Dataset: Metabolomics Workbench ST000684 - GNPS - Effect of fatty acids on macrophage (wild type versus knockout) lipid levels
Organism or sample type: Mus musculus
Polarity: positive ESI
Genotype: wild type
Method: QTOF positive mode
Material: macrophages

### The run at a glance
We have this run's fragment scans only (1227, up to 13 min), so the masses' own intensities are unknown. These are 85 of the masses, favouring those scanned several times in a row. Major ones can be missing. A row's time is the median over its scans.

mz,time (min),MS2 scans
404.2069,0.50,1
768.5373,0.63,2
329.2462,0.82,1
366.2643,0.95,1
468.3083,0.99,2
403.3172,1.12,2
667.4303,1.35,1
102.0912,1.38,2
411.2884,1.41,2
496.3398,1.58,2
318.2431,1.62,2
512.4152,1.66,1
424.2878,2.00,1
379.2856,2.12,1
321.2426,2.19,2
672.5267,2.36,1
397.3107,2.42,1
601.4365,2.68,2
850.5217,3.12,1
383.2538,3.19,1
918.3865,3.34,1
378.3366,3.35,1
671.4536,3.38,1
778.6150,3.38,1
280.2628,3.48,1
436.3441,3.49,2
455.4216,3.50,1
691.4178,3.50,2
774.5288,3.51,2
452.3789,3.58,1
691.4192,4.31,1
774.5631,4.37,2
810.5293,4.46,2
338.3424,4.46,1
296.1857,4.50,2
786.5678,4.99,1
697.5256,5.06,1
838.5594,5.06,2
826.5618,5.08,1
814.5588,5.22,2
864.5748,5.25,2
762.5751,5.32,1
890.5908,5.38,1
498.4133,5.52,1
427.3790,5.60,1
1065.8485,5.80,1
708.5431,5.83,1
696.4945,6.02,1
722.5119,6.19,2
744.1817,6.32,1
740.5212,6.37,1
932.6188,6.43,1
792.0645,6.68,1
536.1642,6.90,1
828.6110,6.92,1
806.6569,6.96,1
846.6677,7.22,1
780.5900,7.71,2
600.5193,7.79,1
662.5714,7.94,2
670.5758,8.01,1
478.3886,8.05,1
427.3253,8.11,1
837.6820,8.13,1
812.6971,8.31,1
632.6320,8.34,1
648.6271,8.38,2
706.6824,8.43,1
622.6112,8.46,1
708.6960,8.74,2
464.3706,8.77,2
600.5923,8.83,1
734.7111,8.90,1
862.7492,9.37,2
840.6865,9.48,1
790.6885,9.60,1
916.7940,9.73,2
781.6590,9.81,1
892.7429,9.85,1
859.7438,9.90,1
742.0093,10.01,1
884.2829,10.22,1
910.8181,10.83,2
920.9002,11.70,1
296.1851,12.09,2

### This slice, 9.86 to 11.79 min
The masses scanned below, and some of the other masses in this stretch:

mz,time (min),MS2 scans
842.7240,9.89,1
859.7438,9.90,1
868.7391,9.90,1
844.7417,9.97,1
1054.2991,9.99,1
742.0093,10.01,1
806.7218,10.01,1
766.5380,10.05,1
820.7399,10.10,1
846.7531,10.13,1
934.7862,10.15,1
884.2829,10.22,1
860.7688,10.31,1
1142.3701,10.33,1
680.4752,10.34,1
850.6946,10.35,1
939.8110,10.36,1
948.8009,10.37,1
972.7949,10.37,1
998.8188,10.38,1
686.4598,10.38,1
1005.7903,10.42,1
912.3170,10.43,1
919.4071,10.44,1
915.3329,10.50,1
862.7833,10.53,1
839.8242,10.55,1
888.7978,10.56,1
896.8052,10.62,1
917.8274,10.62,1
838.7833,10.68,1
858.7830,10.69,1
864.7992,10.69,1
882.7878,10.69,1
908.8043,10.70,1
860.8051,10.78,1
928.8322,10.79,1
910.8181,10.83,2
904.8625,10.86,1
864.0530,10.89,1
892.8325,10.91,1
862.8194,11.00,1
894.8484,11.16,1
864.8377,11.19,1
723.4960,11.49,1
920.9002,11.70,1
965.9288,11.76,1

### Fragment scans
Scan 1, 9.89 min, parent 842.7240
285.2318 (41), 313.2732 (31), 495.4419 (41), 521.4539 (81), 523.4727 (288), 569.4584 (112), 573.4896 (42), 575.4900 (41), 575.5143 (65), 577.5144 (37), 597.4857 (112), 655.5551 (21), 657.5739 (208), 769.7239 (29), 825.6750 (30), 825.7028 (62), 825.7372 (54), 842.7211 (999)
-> The ion is C53H96NO6+.
Peak assignments:
313.2732 C19H37O3+
495.4419 C31H59O4+
521.4539 C33H61O4+
523.4727 C33H63O4+
569.4584 C37H61O4+
573.4896 C37H65O4+
575.4900 C36H65NO4+•
577.5144 C37H69O4+
597.4857 C39H65O4+
842.7211 C53H96NO6+ precursor

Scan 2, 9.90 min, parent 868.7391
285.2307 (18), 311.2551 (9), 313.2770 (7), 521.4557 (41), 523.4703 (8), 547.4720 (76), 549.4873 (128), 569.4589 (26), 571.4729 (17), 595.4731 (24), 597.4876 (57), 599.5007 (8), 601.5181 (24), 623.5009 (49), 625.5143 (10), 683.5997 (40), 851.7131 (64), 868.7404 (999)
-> Level 3: TG 52:6 | C55H94O6 | [M+NH4]+.
Peak assignments:
521.4557 C33H61O4+
523.4703 C33H63O4+
547.4720 C35H63O4+
549.4873 C35H65O4+
569.4589 C37H61O4+
571.4729 C37H63O4+
595.4731 C39H63O4+
597.4876 C39H65O4+
599.5007 C39H67O4+
601.5181 C39H69O4+
623.5009 C41H67O4+
625.5143 C41H69O4+
683.5997 C45H79O4+
851.7131 C55H95O6+ loss of NH3
868.7404 C55H98NO6+ precursor

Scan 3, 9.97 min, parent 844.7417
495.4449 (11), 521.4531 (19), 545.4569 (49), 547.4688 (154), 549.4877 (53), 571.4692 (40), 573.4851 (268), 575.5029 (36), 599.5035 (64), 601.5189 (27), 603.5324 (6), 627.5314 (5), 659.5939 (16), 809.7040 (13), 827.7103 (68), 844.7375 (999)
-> Level 3: TG 50:4 | C53H94O6 | [M+NH4]+.
Peak assignments:
521.4531 C33H61O4+
545.4569 C35H61O4+
547.4688 C35H63O4+
549.4877 C35H65O4+
571.4692 C37H63O4+
573.4851 C37H65O4+
575.5029 C37H67O4+
599.5035 C39H67O4+
601.5189 C39H69O4+
659.5939 C43H79O4+
809.7040 C53H93O5+ loss of H2O + NH3
827.7103 C53H95O6+ loss of NH3
844.7375 C53H98NO6+ precursor

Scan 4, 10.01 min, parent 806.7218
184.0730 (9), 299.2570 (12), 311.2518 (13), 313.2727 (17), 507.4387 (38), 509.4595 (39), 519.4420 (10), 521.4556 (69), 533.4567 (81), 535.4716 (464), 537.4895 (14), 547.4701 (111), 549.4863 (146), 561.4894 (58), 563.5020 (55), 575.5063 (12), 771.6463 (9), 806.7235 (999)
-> [M+NH4]+ of TG 47:2, C50H92O6 (rule-based lipid annotation). Only the total of carbons and double bonds is known.
Peak assignments:
507.4387 C32H59O4+
509.4595 C32H61O4+
521.4556 C33H61O4+
533.4567 C34H61O4+
535.4716 C34H63O4+
547.4701 C35H63O4+
549.4863 C35H65O4+
561.4894 C36H65O4+
563.5020 C36H67O4+
806.7235 C50H96NO6+ precursor

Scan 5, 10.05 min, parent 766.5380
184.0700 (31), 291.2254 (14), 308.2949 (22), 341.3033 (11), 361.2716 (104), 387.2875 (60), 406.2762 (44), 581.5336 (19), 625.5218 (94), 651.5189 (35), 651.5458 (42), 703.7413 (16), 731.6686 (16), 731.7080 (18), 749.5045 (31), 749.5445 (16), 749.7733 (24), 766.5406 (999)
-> The ion is C43H77NO8P+. Class: Glycerophospholipids.
Peak assignments:
308.2949 C20H38NO+
341.3033 C21H41O3+
361.2716 C23H37O3+
387.2875 C25H39O3+
406.2762 C27H36NO2+
625.5218 C41H69O4+
651.5458 C40H76O4P+
766.5406 C43H77NO8P+ precursor

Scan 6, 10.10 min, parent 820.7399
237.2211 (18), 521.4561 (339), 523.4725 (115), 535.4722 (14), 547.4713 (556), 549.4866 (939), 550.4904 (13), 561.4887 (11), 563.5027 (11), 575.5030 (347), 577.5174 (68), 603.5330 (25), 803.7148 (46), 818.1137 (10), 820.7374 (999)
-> Lipid: TG 48:2 (C51H94O6, [M+NH4]+). Sum composition; the individual chains are not resolved.
Peak assignments:
521.4561 C33H61O4+
523.4725 C33H63O4+
547.4713 C35H63O4+
549.4866 C35H65O4+
575.5030 C37H67O4+
577.5174 C37H69O4+
803.7148 C51H95O6+ loss of NH3
820.7374 C51H98NO6+ precursor

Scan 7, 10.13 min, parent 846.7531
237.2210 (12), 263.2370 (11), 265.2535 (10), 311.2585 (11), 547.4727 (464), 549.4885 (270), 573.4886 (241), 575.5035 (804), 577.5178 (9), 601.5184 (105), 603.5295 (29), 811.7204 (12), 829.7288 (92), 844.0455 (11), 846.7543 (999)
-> [M+NH4]+ of TG 50:3, C53H96O6 (rule-based lipid annotation).
Peak assignments:
547.4727 C35H63O4+
549.4885 C35H65O4+
573.4886 C37H65O4+
575.5035 C37H67O4+
601.5184 C39H69O4+
829.7288 C53H97O6+ loss of NH3
846.7543 C53H100NO6+ precursor

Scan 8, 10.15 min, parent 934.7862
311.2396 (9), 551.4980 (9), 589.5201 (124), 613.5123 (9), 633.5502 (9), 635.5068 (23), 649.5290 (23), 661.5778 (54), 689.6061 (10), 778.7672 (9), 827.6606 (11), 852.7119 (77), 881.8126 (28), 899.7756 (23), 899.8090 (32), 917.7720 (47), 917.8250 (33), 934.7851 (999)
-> The ion is C60H104NO6+.
Peak assignments:
589.5201 C38H69O4+
635.5068 C42H67O4+
649.5290 C39H71NO6+•
661.5778 C42H77O5+
689.6061 C44H81O5+
852.7119 C54H94NO6+ loss of C6H10
899.7756 C60H101NO4+•
934.7851 C60H104NO6+ precursor

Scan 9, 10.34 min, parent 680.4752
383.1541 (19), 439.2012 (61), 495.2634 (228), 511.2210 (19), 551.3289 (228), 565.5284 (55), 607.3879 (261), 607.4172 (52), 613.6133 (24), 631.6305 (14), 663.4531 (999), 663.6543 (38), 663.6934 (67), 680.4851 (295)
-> Likely Tris(2,4-di-tert-butylphenyl)phosphate, CC(C)(C)c1ccc(OP(=O)(Oc2ccc(C(C)(C)C)cc2C(C)(C)C)Oc2ccc(C(C)(C)C)cc2C(C)(C)C)c(C(C)(C)C)c1 or a close isomer (C42H63O4P, [M+NH4]+). Class: Organic phosphoric acids and derivatives.
Structure candidates for C42H63O4P [M+NH4]+, most likely first:
Tris(2,4-di-tert-butylphenyl)phosphate, CC(C)(C)c1ccc(OP(=O)(Oc2ccc(C(C)(C)C)cc2C(C)(C)C)Oc2ccc(C(C)(C)C)cc2C(C)(C)C)c(C(C)(C)C)c1: 0.36
tris(3,5-ditert-butylphenyl) phosphate, CC(C)(C)c1cc(OP(=O)(Oc2cc(C(C)(C)C)cc(C(C)(C)C)c2)Oc2cc(C(C)(C)C)cc(C(C)(C)C)c2)cc(C(C)(C)C)c1: 0.04
something else: 0.60
Peak assignments:
439.2012 C26H32O4P+
495.2634 C30H40O4P+
551.3289 C34H48O4P+
607.3879 C38H56O4P+ loss of C4H11N
663.4531 C42H64O4P+ loss of NH3
680.4851 C42H67NO4P+ precursor

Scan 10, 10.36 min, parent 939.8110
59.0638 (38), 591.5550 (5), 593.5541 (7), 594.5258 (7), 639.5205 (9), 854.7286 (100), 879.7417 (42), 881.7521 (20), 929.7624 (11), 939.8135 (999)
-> The ion is C59H107N2O6+. Another ion of the same compound would help confirm this.
Peak assignments:
594.5258 C40H68NO2+
854.7286 C54H96NO6+ loss of C5H11N
879.7417 C57H99O6+ loss of C2H8N2
881.7521 C57H101O6+ loss of C2H6N2
939.8135 C59H107N2O6+ precursor

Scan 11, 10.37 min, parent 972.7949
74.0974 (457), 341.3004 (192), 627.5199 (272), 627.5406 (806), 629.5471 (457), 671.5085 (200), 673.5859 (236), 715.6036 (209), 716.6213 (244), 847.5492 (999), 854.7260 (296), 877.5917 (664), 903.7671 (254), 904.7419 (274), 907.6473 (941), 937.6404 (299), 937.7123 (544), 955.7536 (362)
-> Ion formula probably C63H106NO6+.

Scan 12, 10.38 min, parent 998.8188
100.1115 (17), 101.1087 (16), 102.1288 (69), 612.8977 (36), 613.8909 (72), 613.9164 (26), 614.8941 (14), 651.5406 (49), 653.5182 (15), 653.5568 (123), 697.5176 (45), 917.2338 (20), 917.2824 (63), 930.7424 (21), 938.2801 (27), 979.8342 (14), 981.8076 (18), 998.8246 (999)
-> Ion formula probably C65H108NO6+.
Peak assignments:
697.5176 C47H69O4+
930.7424 C64H98O4+•
981.8076 C65H107NO5+•
998.8246 C65H108NO6+ precursor

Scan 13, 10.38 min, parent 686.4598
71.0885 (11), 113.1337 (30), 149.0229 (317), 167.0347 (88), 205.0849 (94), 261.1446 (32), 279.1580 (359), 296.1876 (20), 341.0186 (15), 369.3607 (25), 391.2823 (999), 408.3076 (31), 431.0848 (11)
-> Candidate ion formulas, none certain: C40H64NO8+, score 0.12; C38H65NNaO8+, score 0.10.

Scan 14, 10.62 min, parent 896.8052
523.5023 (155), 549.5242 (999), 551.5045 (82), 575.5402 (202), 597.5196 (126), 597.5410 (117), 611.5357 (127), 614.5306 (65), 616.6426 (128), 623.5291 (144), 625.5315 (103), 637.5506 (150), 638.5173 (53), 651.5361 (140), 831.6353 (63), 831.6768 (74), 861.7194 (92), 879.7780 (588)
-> Likely formula C58H102O5 ([M+NH4]+, ion C58H106NO5+).
Peak assignments:
549.5242 C36H69O3+
551.5045 C35H67O4+
575.5402 C38H71O3+
597.5196 C40H69O3+
597.5410 C37H73O5+
611.5357 C41H71O3+
616.6426 C42H82NO+
623.5291 C41H69NO3+•
637.5506 C43H73O3+
879.7780 C58H103O5+ loss of NH3

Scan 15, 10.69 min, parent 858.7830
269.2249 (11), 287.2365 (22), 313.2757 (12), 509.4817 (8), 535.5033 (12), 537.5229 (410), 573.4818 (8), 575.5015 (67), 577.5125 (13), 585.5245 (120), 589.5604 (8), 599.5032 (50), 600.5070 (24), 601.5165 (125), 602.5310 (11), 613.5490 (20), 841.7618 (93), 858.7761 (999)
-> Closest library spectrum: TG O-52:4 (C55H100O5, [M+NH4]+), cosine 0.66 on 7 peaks; too weak to name it.

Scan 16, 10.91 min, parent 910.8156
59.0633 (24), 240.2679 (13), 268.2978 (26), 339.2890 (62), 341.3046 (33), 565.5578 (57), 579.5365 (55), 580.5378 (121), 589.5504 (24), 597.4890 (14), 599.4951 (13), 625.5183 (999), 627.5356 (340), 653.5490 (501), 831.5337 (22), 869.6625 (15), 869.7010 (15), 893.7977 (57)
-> Ion formula probably C59H108NO5+.
Peak assignments:
339.2890 C21H39O3+
579.5365 C37H71O4+
625.5183 C41H69O4+
627.5356 C41H71O4+
653.5490 C43H73O4+
893.7977 C59H105O5+ loss of NH3

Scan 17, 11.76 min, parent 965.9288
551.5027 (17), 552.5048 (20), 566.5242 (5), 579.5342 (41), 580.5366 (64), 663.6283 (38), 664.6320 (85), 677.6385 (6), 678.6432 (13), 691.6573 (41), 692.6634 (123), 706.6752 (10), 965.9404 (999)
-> Ion formula probably C61H122NO6+.

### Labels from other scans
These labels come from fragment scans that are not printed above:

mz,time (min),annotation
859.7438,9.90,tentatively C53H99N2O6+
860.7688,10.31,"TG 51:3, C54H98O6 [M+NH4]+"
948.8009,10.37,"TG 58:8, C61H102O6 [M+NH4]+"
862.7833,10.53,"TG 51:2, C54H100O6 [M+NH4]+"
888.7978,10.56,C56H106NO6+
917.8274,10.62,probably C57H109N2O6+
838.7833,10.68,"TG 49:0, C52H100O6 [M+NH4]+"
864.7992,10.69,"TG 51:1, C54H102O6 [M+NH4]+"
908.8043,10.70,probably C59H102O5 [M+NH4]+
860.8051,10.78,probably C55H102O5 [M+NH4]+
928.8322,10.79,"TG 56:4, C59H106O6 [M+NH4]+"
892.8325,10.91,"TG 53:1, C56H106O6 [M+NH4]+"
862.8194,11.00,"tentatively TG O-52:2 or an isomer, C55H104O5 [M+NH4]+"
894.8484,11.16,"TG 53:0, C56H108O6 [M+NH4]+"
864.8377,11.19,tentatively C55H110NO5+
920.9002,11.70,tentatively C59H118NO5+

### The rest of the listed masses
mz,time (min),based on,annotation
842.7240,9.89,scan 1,C53H96NO6+
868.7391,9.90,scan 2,"TG 52:6, C55H94O6 [M+NH4]+"
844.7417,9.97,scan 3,"TG 50:4, C53H94O6 [M+NH4]+"
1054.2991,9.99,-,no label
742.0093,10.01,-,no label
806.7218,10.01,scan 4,"TG 47:2, C50H92O6 [M+NH4]+"
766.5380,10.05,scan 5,C43H77NO8P+
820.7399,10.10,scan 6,"TG 48:2, C51H94O6 [M+NH4]+"
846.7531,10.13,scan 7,"TG 50:3, C53H96O6 [M+NH4]+"
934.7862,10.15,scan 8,C60H104NO6+
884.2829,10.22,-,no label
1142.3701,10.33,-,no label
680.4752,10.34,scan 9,"likely Tris(2,4-di-tert-butylphenyl)phosphate or an isomer, C42H63O4P [M+NH4]+, usually a lab contaminant"
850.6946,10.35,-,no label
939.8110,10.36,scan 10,probably C59H107N2O6+
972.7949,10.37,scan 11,tentatively C63H106NO6+
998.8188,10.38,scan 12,tentatively C65H108NO6+
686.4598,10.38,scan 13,no label
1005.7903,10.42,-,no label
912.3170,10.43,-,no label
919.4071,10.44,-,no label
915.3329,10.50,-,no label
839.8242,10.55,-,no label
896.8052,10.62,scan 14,probably C58H102O5 [M+NH4]+
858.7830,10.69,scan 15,no label
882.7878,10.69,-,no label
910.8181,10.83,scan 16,tentatively C59H108NO5+
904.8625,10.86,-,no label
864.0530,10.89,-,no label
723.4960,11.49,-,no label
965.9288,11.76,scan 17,perhaps an isotope peak of C61H122NO6+